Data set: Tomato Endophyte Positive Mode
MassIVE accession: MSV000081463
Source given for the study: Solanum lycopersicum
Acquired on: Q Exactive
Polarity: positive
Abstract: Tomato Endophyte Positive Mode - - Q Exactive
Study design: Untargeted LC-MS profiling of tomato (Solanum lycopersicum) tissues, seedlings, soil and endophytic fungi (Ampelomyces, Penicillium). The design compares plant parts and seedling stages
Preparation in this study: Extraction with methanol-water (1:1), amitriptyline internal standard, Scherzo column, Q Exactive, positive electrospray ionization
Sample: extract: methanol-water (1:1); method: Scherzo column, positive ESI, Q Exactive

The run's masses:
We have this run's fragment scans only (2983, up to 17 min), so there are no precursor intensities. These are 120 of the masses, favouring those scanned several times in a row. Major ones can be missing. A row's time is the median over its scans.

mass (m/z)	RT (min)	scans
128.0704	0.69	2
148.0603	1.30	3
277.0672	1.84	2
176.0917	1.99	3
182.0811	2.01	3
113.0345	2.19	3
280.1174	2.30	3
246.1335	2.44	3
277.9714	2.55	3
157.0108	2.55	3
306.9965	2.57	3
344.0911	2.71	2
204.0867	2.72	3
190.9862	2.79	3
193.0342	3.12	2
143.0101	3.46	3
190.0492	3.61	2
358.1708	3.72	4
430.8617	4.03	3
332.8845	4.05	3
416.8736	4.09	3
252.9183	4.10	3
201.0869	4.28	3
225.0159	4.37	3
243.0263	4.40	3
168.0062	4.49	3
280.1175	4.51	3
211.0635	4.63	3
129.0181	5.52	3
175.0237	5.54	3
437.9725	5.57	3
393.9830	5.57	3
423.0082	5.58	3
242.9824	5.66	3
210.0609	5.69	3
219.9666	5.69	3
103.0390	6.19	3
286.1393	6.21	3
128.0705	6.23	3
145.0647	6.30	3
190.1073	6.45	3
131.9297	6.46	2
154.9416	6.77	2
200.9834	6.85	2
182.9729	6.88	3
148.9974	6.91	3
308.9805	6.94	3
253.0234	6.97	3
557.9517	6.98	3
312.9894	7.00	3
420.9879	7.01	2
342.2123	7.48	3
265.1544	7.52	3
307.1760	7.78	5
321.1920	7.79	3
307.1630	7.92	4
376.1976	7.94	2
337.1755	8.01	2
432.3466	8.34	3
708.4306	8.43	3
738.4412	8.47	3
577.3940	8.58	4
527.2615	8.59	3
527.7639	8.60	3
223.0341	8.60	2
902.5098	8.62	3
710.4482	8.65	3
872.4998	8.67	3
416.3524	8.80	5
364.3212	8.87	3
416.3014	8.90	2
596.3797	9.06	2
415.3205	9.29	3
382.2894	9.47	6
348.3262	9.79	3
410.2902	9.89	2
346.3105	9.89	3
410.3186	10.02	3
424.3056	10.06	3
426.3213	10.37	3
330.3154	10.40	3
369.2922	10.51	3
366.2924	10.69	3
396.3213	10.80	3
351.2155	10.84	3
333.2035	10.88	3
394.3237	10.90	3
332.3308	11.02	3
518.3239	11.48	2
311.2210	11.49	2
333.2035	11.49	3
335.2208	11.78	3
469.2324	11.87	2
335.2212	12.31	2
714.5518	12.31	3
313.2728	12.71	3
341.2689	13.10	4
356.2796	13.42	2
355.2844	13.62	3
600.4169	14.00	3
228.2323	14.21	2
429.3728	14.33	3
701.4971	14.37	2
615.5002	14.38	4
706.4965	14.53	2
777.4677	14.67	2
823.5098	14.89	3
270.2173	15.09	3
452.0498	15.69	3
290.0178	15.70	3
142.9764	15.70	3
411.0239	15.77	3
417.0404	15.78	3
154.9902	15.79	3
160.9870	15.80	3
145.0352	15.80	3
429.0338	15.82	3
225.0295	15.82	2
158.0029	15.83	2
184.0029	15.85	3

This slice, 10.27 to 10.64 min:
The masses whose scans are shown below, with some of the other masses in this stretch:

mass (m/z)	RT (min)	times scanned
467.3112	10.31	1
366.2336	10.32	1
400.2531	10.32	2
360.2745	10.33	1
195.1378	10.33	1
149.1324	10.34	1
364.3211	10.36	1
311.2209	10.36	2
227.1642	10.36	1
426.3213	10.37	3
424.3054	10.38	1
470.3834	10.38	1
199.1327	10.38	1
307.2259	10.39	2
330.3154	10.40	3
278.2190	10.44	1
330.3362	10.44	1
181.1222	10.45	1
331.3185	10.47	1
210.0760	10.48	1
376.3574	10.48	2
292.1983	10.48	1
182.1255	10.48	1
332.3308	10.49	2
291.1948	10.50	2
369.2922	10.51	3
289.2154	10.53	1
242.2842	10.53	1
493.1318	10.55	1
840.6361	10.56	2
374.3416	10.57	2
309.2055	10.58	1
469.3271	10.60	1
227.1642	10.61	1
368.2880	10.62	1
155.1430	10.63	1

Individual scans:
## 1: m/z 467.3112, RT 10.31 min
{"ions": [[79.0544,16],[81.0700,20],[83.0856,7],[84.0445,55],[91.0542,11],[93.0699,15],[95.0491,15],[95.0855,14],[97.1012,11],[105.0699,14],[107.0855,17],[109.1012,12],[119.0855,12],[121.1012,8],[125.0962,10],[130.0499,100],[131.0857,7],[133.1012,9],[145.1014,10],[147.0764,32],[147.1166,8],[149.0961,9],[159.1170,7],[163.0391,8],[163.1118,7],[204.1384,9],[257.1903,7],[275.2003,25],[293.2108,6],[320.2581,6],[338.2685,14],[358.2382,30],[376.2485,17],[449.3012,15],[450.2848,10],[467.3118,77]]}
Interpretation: Composition C25H43N2O6+; not identified further. (p = 0.98).
Peaks: 79.0544 C6H7+; 81.0700 C6H9+; 83.0856 C6H11+; 84.0445 C4H6NO+; 91.0542 C7H7+; 93.0699 C7H9+; 95.0491 C6H7O+; 95.0855 C7H11+; 97.1012 C7H13+; 105.0699 C8H9+; 107.0855 C8H11+; 109.1012 C8H13+; 119.0855 C9H11+; 121.1012 C9H13+; 125.0962 C8H13O+; 130.0499 C5H8NO3+; 131.0857 C10H11+; 133.1012 C10H13+; 145.1014 C11H13+; 147.0764 C5H11N2O3+; 147.1166 C11H15+; 149.0961 C10H13O+; 159.1170 C12H15+; 163.0391 C9H7O3+; 163.1118 C11H15O+; 204.1384 C13H18NO+; 257.1903 C18H25O+; 275.2003 C18H27O2+ (C7H16N2O4 lost); 293.2108 C18H29O3+ (C7H14N2O3 lost); 320.2581 C20H34NO2+ (C5H9NO4 lost); 338.2685 C20H36NO3+ (C5H7NO3 lost); 358.2382 C22H32NO3+; 376.2485 C22H34NO4+ (C3H9NO2 lost); 449.3012 C25H41N2O5+ (H2O lost); 450.2848 C25H40NO6+ (NH3 lost); 467.3118 precursor

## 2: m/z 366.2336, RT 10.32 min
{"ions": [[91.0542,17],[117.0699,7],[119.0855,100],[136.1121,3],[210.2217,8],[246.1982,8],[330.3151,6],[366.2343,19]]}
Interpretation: By mass alone: 119.0855 C9H11+, 117.0699 C9H9+, 91.0542 C7H7+. No confident formula. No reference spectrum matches.

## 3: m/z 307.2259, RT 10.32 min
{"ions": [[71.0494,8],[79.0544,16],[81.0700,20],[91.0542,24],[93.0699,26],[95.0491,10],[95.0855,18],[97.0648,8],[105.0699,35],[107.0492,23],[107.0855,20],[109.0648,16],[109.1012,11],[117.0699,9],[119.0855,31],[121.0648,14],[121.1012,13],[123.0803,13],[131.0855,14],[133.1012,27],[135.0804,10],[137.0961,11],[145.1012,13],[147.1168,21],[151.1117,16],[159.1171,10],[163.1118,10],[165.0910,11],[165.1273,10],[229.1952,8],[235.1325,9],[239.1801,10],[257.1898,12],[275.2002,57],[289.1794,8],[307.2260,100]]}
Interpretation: Composition C19H31O3+; not identified further. (p = 1.00).
Peaks: 71.0494 C4H7O+; 79.0544 C6H7+; 81.0700 C6H9+; 91.0542 C7H7+; 93.0699 C7H9+; 95.0491 C6H7O+; 95.0855 C7H11+; 97.0648 C6H9O+; 105.0699 C8H9+; 107.0492 C7H7O+; 107.0855 C8H11+; 109.0648 C7H9O+ (C12H22O2 lost); 109.1012 C8H13+ (C11H18O3 lost); 117.0699 C9H9+ (C10H22O3 lost); 119.0855 C9H11+ (C10H20O3 lost); 121.0648 C8H9O+ (C11H22O2 lost); 121.1012 C9H13+ (C10H18O3 lost); 123.0803 C8H11O+ (C11H20O2 lost); 131.0855 C10H11+ (C9H20O3 lost); 133.1012 C10H13+ (C9H18O3 lost); 135.0804 C9H11O+ (C10H20O2 lost); 137.0961 C9H13O+ (C10H18O2 lost); 145.1012 C11H13+ (C8H18O3 lost); 147.1168 C11H15+ (C8H16O3 lost); 151.1117 C10H15O+ (C9H16O2 lost); 159.1171 C12H15+ (C7H16O3 lost); 163.1118 C11H15O+ (C8H16O2 lost); 165.0910 C10H13O2+ (C9H18O lost); 165.1273 C11H17O+ (C8H14O2 lost); 229.1952 C17H25+ (C2H6O3 lost); 235.1325 C14H19O3+ (C5H12 lost); 239.1801 C18H23+; 257.1898 C18H25O+; 275.2002 C18H27O2+ (CH4O lost); 307.2260 precursor

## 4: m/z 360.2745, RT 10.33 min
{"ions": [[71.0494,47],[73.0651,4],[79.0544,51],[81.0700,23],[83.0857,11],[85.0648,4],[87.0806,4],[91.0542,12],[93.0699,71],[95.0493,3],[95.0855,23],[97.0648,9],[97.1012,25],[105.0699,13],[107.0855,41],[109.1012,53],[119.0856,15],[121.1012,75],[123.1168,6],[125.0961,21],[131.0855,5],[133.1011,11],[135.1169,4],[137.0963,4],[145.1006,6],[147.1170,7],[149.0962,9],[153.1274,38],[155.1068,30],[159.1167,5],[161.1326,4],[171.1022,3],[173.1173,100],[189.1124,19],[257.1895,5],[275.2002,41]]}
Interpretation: Ion C19H38NO5+, likely [M+NH4]+ of C19H34O5; structure open. (p = 0.97). Likely class: Fatty Acyls.
Peaks: 71.0494 C4H7O+; 79.0544 C6H7+; 81.0700 C6H9+; 83.0857 C6H11+; 91.0542 C7H7+; 93.0699 C7H9+; 95.0855 C7H11+; 97.0648 C6H9O+; 97.1012 C7H13+; 105.0699 C8H9+; 107.0855 C8H11+; 109.1012 C8H13+; 119.0856 C9H11+; 121.1012 C9H13+; 123.1168 C9H15+; 125.0961 C8H13O+; 131.0855 C10H11+; 133.1011 C10H13+; 135.1169 C10H15+; 137.0963 C9H13O+; 145.1006 C11H13+; 147.1170 C11H15+; 149.0962 C10H13O+; 153.1274 C10H17O+; 155.1068 C9H15O2+; 159.1167 C12H15+; 161.1326 C12H17+; 173.1173 C9H17O3+ (C10H21NO2 lost); 189.1124 C9H17O4+ (C10H21NO lost); 257.1895 C18H25O+; 275.2002 C18H27O2+

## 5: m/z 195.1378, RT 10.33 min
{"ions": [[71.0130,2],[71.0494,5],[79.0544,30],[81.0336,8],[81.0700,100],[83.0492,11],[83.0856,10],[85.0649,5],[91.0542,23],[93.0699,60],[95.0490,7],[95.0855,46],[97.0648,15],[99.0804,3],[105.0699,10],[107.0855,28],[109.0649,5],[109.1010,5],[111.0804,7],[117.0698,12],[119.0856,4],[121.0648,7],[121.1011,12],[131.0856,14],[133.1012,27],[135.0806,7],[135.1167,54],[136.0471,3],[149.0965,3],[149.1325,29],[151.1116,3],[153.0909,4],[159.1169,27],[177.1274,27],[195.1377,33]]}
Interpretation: Composition C12H19O2+; not identified further. (p = 1.00).
Peaks: 71.0494 C4H7O+ (C8H12O lost); 79.0544 C6H7+ (C6H12O2 lost); 81.0336 C5H5O+ (C7H14O lost); 81.0700 C6H9+ (C6H10O2 lost); 83.0492 C5H7O+ (C7H12O lost); 83.0856 C6H11+ (C6H8O2 lost); 85.0649 C5H9O+ (C7H10O lost); 91.0542 C7H7+ (C5H12O2 lost); 93.0699 C7H9+ (C5H10O2 lost); 95.0490 C6H7O+ (C6H12O lost); 95.0855 C7H11+ (C5H8O2 lost); 97.0648 C6H9O+ (C6H10O lost); 105.0699 C8H9+ (C4H10O2 lost); 107.0855 C8H11+ (C4H8O2 lost); 109.0649 C7H9O+ (C5H10O lost); 109.1010 C8H13+ (C4H6O2 lost); 111.0804 C7H11O+ (C5H8O lost); 117.0698 C9H9+; 119.0856 C9H11+ (C3H8O2 lost); 121.0648 C8H9O+ (C4H10O lost); 121.1011 C9H13+ (C3H6O2 lost); 131.0856 C10H11+; 133.1012 C10H13+ (C2H6O2 lost); 135.0806 C9H11O+ (C3H8O lost); 135.1167 C10H15+ (C2H4O2 lost); 149.1325 C11H17+ (CH2O2 lost); 159.1169 C12H15+ (2 H2O lost); 177.1274 C12H17O+ (H2O lost); 195.1377 precursor

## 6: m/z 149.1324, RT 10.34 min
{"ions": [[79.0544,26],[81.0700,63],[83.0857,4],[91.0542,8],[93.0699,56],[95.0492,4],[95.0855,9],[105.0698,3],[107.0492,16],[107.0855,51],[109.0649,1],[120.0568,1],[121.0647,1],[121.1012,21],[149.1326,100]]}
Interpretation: Composition C11H17+; not identified further. (p = 1.00).
Peaks: 79.0544 C6H7+ (C5H10 lost); 81.0700 C6H9+ (C5H8 lost); 83.0857 C6H11+ (C5H6 lost); 91.0542 C7H7+ (C4H10 lost); 93.0699 C7H9+ (C4H8 lost); 95.0855 C7H11+ (C4H6 lost); 105.0698 C8H9+ (C3H8 lost); 107.0855 C8H11+ (C3H6 lost); 121.1012 C9H13+ (C2H4 lost); 149.1326 precursor

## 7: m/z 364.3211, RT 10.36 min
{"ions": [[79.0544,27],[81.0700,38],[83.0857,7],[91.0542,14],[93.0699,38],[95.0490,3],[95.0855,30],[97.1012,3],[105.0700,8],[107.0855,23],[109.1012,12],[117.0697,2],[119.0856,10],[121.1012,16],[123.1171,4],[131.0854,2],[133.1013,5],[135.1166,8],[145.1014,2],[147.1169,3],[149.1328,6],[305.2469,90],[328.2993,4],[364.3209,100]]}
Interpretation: Ion C23H42NO2+, likely [M]+ of C23H42NO2; structure open. (p = 0.88).
Peaks: 79.0544 C6H7+; 81.0700 C6H9+; 83.0857 C6H11+; 91.0542 C7H7+; 93.0699 C7H9+; 95.0855 C7H11+; 105.0700 C8H9+; 107.0855 C8H11+; 109.1012 C8H13+; 119.0856 C9H11+; 121.1012 C9H13+; 123.1171 C9H15+; 133.1013 C10H13+; 135.1166 C10H15+; 149.1328 C11H17+; 305.2469 C20H33O2+ (C3H9N lost); 328.2993 C23H38N+ (2 H2O lost); 364.3209 precursor

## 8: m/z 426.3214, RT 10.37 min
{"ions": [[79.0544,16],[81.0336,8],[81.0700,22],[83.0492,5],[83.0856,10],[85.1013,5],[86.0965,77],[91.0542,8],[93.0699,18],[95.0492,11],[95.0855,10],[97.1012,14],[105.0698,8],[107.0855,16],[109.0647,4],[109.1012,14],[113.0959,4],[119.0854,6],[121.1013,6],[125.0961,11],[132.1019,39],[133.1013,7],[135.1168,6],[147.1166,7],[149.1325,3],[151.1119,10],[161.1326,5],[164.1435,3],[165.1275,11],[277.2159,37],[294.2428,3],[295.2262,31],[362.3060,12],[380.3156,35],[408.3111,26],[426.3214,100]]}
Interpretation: Ion C24H44NO5+, likely [M+H]+ of C24H43NO5; structure open. (p = 0.93). Likely class: Carboxylic acids and derivatives.
Peaks: 79.0544 C6H7+; 81.0336 C5H5O+; 81.0700 C6H9+; 83.0492 C5H7O+; 83.0856 C6H11+; 85.1013 C6H13+; 86.0965 C5H12N+; 91.0542 C7H7+; 93.0699 C7H9+; 95.0492 C6H7O+; 95.0855 C7H11+; 97.1012 C7H13+; 105.0698 C8H9+; 107.0855 C8H11+; 109.0647 C7H9O+; 109.1012 C8H13+; 113.0959 C7H13O+; 119.0854 C9H11+; 121.1013 C9H13+; 125.0961 C8H13O+; 132.1019 C6H14NO2+; 133.1013 C10H13+; 135.1168 C10H15+; 147.1166 C11H15+; 149.1325 C11H17+; 151.1119 C10H15O+; 161.1326 C12H17+; 164.1435 C11H18N+; 165.1275 C11H17O+; 277.2159 C18H29O2+ (C6H15NO3 lost); 294.2428 C18H32NO2+ (C6H12O3 lost); 295.2262 C18H31O3+ (C6H13NO2 lost); 362.3060 C23H40NO2+ (CH2O2 + H2O lost); 380.3156 C23H42NO3+ (CH2O2 lost); 408.3111 C24H42NO4+ (H2O lost); 426.3214 precursor

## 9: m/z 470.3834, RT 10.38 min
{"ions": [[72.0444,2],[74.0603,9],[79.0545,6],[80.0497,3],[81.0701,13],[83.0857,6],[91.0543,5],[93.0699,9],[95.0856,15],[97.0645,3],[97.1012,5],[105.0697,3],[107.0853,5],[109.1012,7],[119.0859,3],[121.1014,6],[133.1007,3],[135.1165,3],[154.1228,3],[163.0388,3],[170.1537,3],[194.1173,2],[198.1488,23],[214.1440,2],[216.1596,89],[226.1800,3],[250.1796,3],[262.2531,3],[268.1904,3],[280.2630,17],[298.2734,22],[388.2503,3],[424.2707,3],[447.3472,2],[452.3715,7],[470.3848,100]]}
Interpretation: Ion formula probably C27H52NO5+. (p = 0.78).
Peaks: 74.0603 C3H8NO+; 79.0545 C6H7+; 81.0701 C6H9+; 83.0857 C6H11+; 91.0543 C7H7+; 93.0699 C7H9+; 95.0856 C7H11+; 97.1012 C7H13+; 107.0853 C8H11+; 109.1012 C8H13+; 121.1014 C9H13+; 198.1488 C11H20NO2+; 216.1596 C11H22NO3+; 280.2630 C18H34NO+ (C9H18O4 lost); 298.2734 C18H36NO2+ (C9H16O3 lost); 470.3848 precursor

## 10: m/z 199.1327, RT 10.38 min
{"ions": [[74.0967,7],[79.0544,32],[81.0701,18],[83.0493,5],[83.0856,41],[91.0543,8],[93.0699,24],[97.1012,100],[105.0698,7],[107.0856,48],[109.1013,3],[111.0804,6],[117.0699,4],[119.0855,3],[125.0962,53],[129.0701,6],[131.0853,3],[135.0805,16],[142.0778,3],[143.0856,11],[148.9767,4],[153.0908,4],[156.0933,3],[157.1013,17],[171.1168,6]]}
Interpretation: Composition C11H19O3+; not identified further. (p = 1.00).
Peaks: 79.0544 C6H7+ (C5H12O3 lost); 81.0701 C6H9+ (C5H10O3 lost); 83.0493 C5H7O+ (C6H12O2 lost); 83.0856 C6H11+ (C5H8O3 lost); 91.0543 C7H7+; 93.0699 C7H9+ (C4H10O3 lost); 97.1012 C7H13+ (C4H6O3 lost); 105.0698 C8H9+; 107.0856 C8H11+ (C3H8O3 lost); 111.0804 C7H11O+ (C4H8O2 lost); 117.0699 C9H9+; 125.0962 C8H13O+ (C3H6O2 lost); 129.0701 C10H9+; 135.0805 C9H11O+; 153.0908 C9H13O2+ (C2H6O lost)
Structure candidates for C11H20O4 [M+H-H2O]+, most likely first: azelaic acid monoethyl ester, CCOC(=O)CCCCCCCC(=O)O, p=0.16; not listed, p=0.84

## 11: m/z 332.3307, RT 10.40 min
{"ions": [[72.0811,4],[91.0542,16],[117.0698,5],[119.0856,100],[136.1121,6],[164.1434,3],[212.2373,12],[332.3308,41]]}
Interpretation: Composition C23H42N+; not identified further. (p = 1.00). Likely class: Benzene and substituted derivatives.
Peaks: 91.0542 C7H7+; 117.0698 C9H9+; 119.0856 C9H11+; 136.1121 C9H14N+ (C14H28 lost); 212.2373 C14H30N+ (C9H12 lost); 332.3308 precursor

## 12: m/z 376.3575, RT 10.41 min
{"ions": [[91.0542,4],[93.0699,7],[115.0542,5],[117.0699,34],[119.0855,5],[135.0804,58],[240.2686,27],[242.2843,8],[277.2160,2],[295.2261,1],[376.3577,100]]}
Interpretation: Composition C25H46NO+; not identified further. (p = 1.00).
Peaks: 91.0542 C7H7+; 93.0699 C7H9+; 115.0542 C9H7+; 117.0699 C9H9+; 119.0855 C9H11+; 135.0804 C9H11O+; 240.2686 C16H34N+ (C9H12O lost); 242.2843 C16H36N+ (C9H10O lost); 376.3577 precursor
Structure candidates for C25H46NO [M]+, most likely first: [2-(1-hydroxyethyl)phenyl]methyl-dimethyl-tetradecylazanium, CCCCCCCCCCCCCC[N+](C)(C)Cc1ccccc1C(C)O, p=0.13; not listed, p=0.87

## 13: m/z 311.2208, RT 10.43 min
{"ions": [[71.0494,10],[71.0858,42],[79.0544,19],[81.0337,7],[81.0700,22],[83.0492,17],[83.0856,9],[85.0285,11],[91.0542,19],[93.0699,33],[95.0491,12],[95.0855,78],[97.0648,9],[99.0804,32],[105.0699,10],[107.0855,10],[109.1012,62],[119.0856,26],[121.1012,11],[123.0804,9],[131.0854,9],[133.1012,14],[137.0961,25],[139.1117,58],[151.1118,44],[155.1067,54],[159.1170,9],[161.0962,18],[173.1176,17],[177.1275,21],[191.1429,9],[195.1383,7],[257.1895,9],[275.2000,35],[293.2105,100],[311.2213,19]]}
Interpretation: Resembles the [M+H-H2O]+ spectrum of 8-hydroxy-8-(3-octyloxiran-2-yl)octanoic acid (CCCCCCCCC1OC1C(O)CCCCCCC(=O)O, m/z 297.2424); the precursor differs by +O -H2. Ion formula C18H31O4+. The link is tentative.
Peaks: 71.0494 C4H7O+; 71.0858 C5H11+; 79.0544 C6H7+; 81.0337 C5H5O+; 81.0700 C6H9+; 83.0492 C5H7O+; 83.0856 C6H11+; 93.0699 C7H9+; 95.0491 C6H7O+; 95.0855 C7H11+; 97.0648 C6H9O+; 99.0804 C6H11O+; 105.0699 C8H9+; 107.0855 C8H11+; 109.1012 C8H13+; 119.0856 C9H11+ (C9H20O4 lost); 121.1012 C9H13+ (C9H18O4 lost); 123.0804 C8H11O+ (C10H20O3 lost); 131.0854 C10H11+; 137.0961 C9H13O+ (C9H18O3 lost); 151.1118 C10H15O+ (C8H16O3 lost); 155.1067 C9H15O2+ (C9H16O2 lost); 159.1170 C12H15+; 161.0962 C11H13O+; 257.1895 C18H25O+ (3 H2O lost); 275.2000 C18H27O2+ (2 H2O lost); 293.2105 C18H29O3+ (H2O lost); 311.2213 precursor

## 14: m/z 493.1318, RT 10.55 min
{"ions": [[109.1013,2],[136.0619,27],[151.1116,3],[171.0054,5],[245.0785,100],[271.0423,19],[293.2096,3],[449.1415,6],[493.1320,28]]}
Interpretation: Ion C21H26NaO12+, likely [M+Na]+ of C21H26O12; structure open. (p = 0.99).
Peaks: 245.0785 C12H14NaO4+; 271.0423 C9H12NaO8+; 449.1415 C20H26NaO10+ (CO2 lost); 493.1320 precursor
Structure candidates for C21H26O12 [M+Na]+, most likely first: CCCCOC(=O)c1ccccc1C(=O)OC1OC(COC(=O)CC(=O)O)C(O)C(O)C1O (in silico), p=0.14; not listed, p=0.86

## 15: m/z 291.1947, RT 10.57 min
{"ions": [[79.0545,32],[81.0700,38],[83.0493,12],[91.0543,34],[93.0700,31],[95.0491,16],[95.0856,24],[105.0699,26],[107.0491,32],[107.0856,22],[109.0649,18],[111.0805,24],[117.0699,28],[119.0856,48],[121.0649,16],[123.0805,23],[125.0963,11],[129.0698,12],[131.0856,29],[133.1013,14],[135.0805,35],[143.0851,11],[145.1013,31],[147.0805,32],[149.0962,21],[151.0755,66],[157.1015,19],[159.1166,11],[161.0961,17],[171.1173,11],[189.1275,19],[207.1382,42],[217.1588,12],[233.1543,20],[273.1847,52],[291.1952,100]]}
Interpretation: Level 3: related to the [M+H-2H2O]+ ion of Dihydroartemisinin, CC1CCC2C(C)C(O)OC3OC4(C)CCC1C32OO4, with +C3H6 (+42.0470 Da). That gives C18H27O3+. The link is tentative.
Peaks: 79.0545 C6H7+; 81.0700 C6H9+; 83.0493 C5H7O+; 91.0543 C7H7+; 93.0700 C7H9+ (C11H18O3 lost); 95.0491 C6H7O+ (C12H20O2 lost); 95.0856 C7H11+ (C11H16O3 lost); 105.0699 C8H9+ (C10H18O3 lost); 107.0856 C8H11+ (C10H16O3 lost); 109.0649 C7H9O+ (C11H18O2 lost); 117.0699 C9H9+ (C9H18O3 lost); 119.0856 C9H11+ (C9H16O3 lost); 121.0649 C8H9O+ (C10H18O2 lost); 123.0805 C8H11O+ (C10H16O2 lost); 125.0963 C8H13O+ (C10H14O2 lost); 131.0856 C10H11+ (C8H16O3 lost); 133.1013 C10H13+ (C8H14O3 lost); 135.0805 C9H11O+ (C9H16O2 lost); 143.0851 C11H11+ (C7H16O3 lost); 145.1013 C11H13+ (C7H14O3 lost); 147.0805 C10H11O+ (C8H16O2 lost); 149.0962 C10H13O+ (C8H14O2 lost); 151.0755 C9H11O2+ (C9H16O lost); 157.1015 C12H13+ (C6H14O3 lost); 159.1166 C12H15+ (C6H12O3 lost); 161.0961 C11H13O+ (C7H14O2 lost); 171.1173 C13H15+ (C5H12O3 lost); 189.1275 C13H17O+ (C5H10O2 lost); 217.1588 C15H21O+ (C3H6O2 lost); 233.1543 C15H21O2+ (C3H6O lost); 273.1847 C18H25O2+ (H2O lost); 291.1952 precursor

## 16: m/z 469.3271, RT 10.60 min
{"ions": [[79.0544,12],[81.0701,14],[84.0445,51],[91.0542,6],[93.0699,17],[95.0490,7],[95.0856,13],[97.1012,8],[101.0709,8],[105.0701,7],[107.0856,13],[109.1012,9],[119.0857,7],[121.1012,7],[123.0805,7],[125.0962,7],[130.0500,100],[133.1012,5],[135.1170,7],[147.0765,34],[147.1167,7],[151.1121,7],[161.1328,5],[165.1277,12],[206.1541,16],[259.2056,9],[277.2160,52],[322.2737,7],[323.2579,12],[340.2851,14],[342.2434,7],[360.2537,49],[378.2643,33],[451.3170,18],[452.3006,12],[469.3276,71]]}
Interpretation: Ion C25H45N2O6+, likely [M+H]+ of C25H44N2O6; structure open. (p = 0.90).
Peaks: 79.0544 C6H7+; 81.0701 C6H9+; 84.0445 C4H6NO+; 91.0542 C7H7+; 93.0699 C7H9+; 95.0490 C6H7O+; 95.0856 C7H11+; 97.1012 C7H13+; 101.0709 C4H9N2O+; 105.0701 C8H9+; 107.0856 C8H11+; 109.1012 C8H13+; 119.0857 C9H11+; 121.1012 C9H13+; 123.0805 C8H11O+; 125.0962 C8H13O+; 130.0500 C5H8NO3+; 133.1012 C10H13+; 135.1170 C10H15+; 147.0765 C5H11N2O3+; 147.1167 C11H15+; 151.1121 C10H15O+; 161.1328 C12H17+; 165.1277 C11H17O+; 206.1541 C13H20NO+; 259.2056 C18H27O+; 277.2160 C18H29O2+ (C7H16N2O4 lost); 322.2737 C20H36NO2+ (C5H9NO4 lost); 323.2579 C20H35O3+ (C5H10N2O3 lost); 340.2851 C20H38NO3+ (C5H7NO3 lost); 342.2434 C22H32NO2+; 360.2537 C22H34NO3+; 378.2643 C22H36NO4+ (C3H9NO2 lost); 451.3170 C25H43N2O5+ (H2O lost); 452.3006 C25H42NO6+ (NH3 lost); 469.3276 precursor

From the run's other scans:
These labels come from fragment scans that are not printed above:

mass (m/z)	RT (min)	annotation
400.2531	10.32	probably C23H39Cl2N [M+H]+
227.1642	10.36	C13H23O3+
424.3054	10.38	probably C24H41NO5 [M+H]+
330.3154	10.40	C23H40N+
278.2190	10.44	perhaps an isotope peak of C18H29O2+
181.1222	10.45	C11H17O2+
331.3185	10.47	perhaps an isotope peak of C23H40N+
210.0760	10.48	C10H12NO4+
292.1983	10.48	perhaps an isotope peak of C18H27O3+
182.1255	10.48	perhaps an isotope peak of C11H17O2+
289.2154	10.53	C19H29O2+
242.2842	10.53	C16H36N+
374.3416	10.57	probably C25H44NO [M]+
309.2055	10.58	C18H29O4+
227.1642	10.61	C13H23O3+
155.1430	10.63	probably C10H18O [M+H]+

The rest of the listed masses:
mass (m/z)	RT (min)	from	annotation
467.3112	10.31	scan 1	C25H43N2O6+
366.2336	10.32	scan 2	no label
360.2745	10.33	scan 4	probably C19H34O5 [M+NH4]+
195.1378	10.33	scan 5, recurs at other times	C12H19O2+ (perhaps background, or a peak's tail)
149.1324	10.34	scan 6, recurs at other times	C11H17+ (perhaps background, or a peak's tail)
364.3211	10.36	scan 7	probably C23H42NO2 [M]+
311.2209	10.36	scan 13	C18H31O4+
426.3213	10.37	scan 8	probably C24H43NO5 [M+H]+
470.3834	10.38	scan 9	tentatively C27H52NO5+
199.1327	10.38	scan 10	C11H19O3+
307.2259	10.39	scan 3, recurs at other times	C19H31O3+ (perhaps background, or a peak's tail)
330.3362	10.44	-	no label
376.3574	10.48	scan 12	C25H46NO+
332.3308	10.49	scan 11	C23H42N+
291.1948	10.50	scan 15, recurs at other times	C18H27O3+ (perhaps background, or a peak's tail)
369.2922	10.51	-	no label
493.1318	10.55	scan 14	probably C21H26O12 [M+Na]+
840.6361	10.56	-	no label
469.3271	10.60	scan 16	probably C25H44N2O6 [M+H]+
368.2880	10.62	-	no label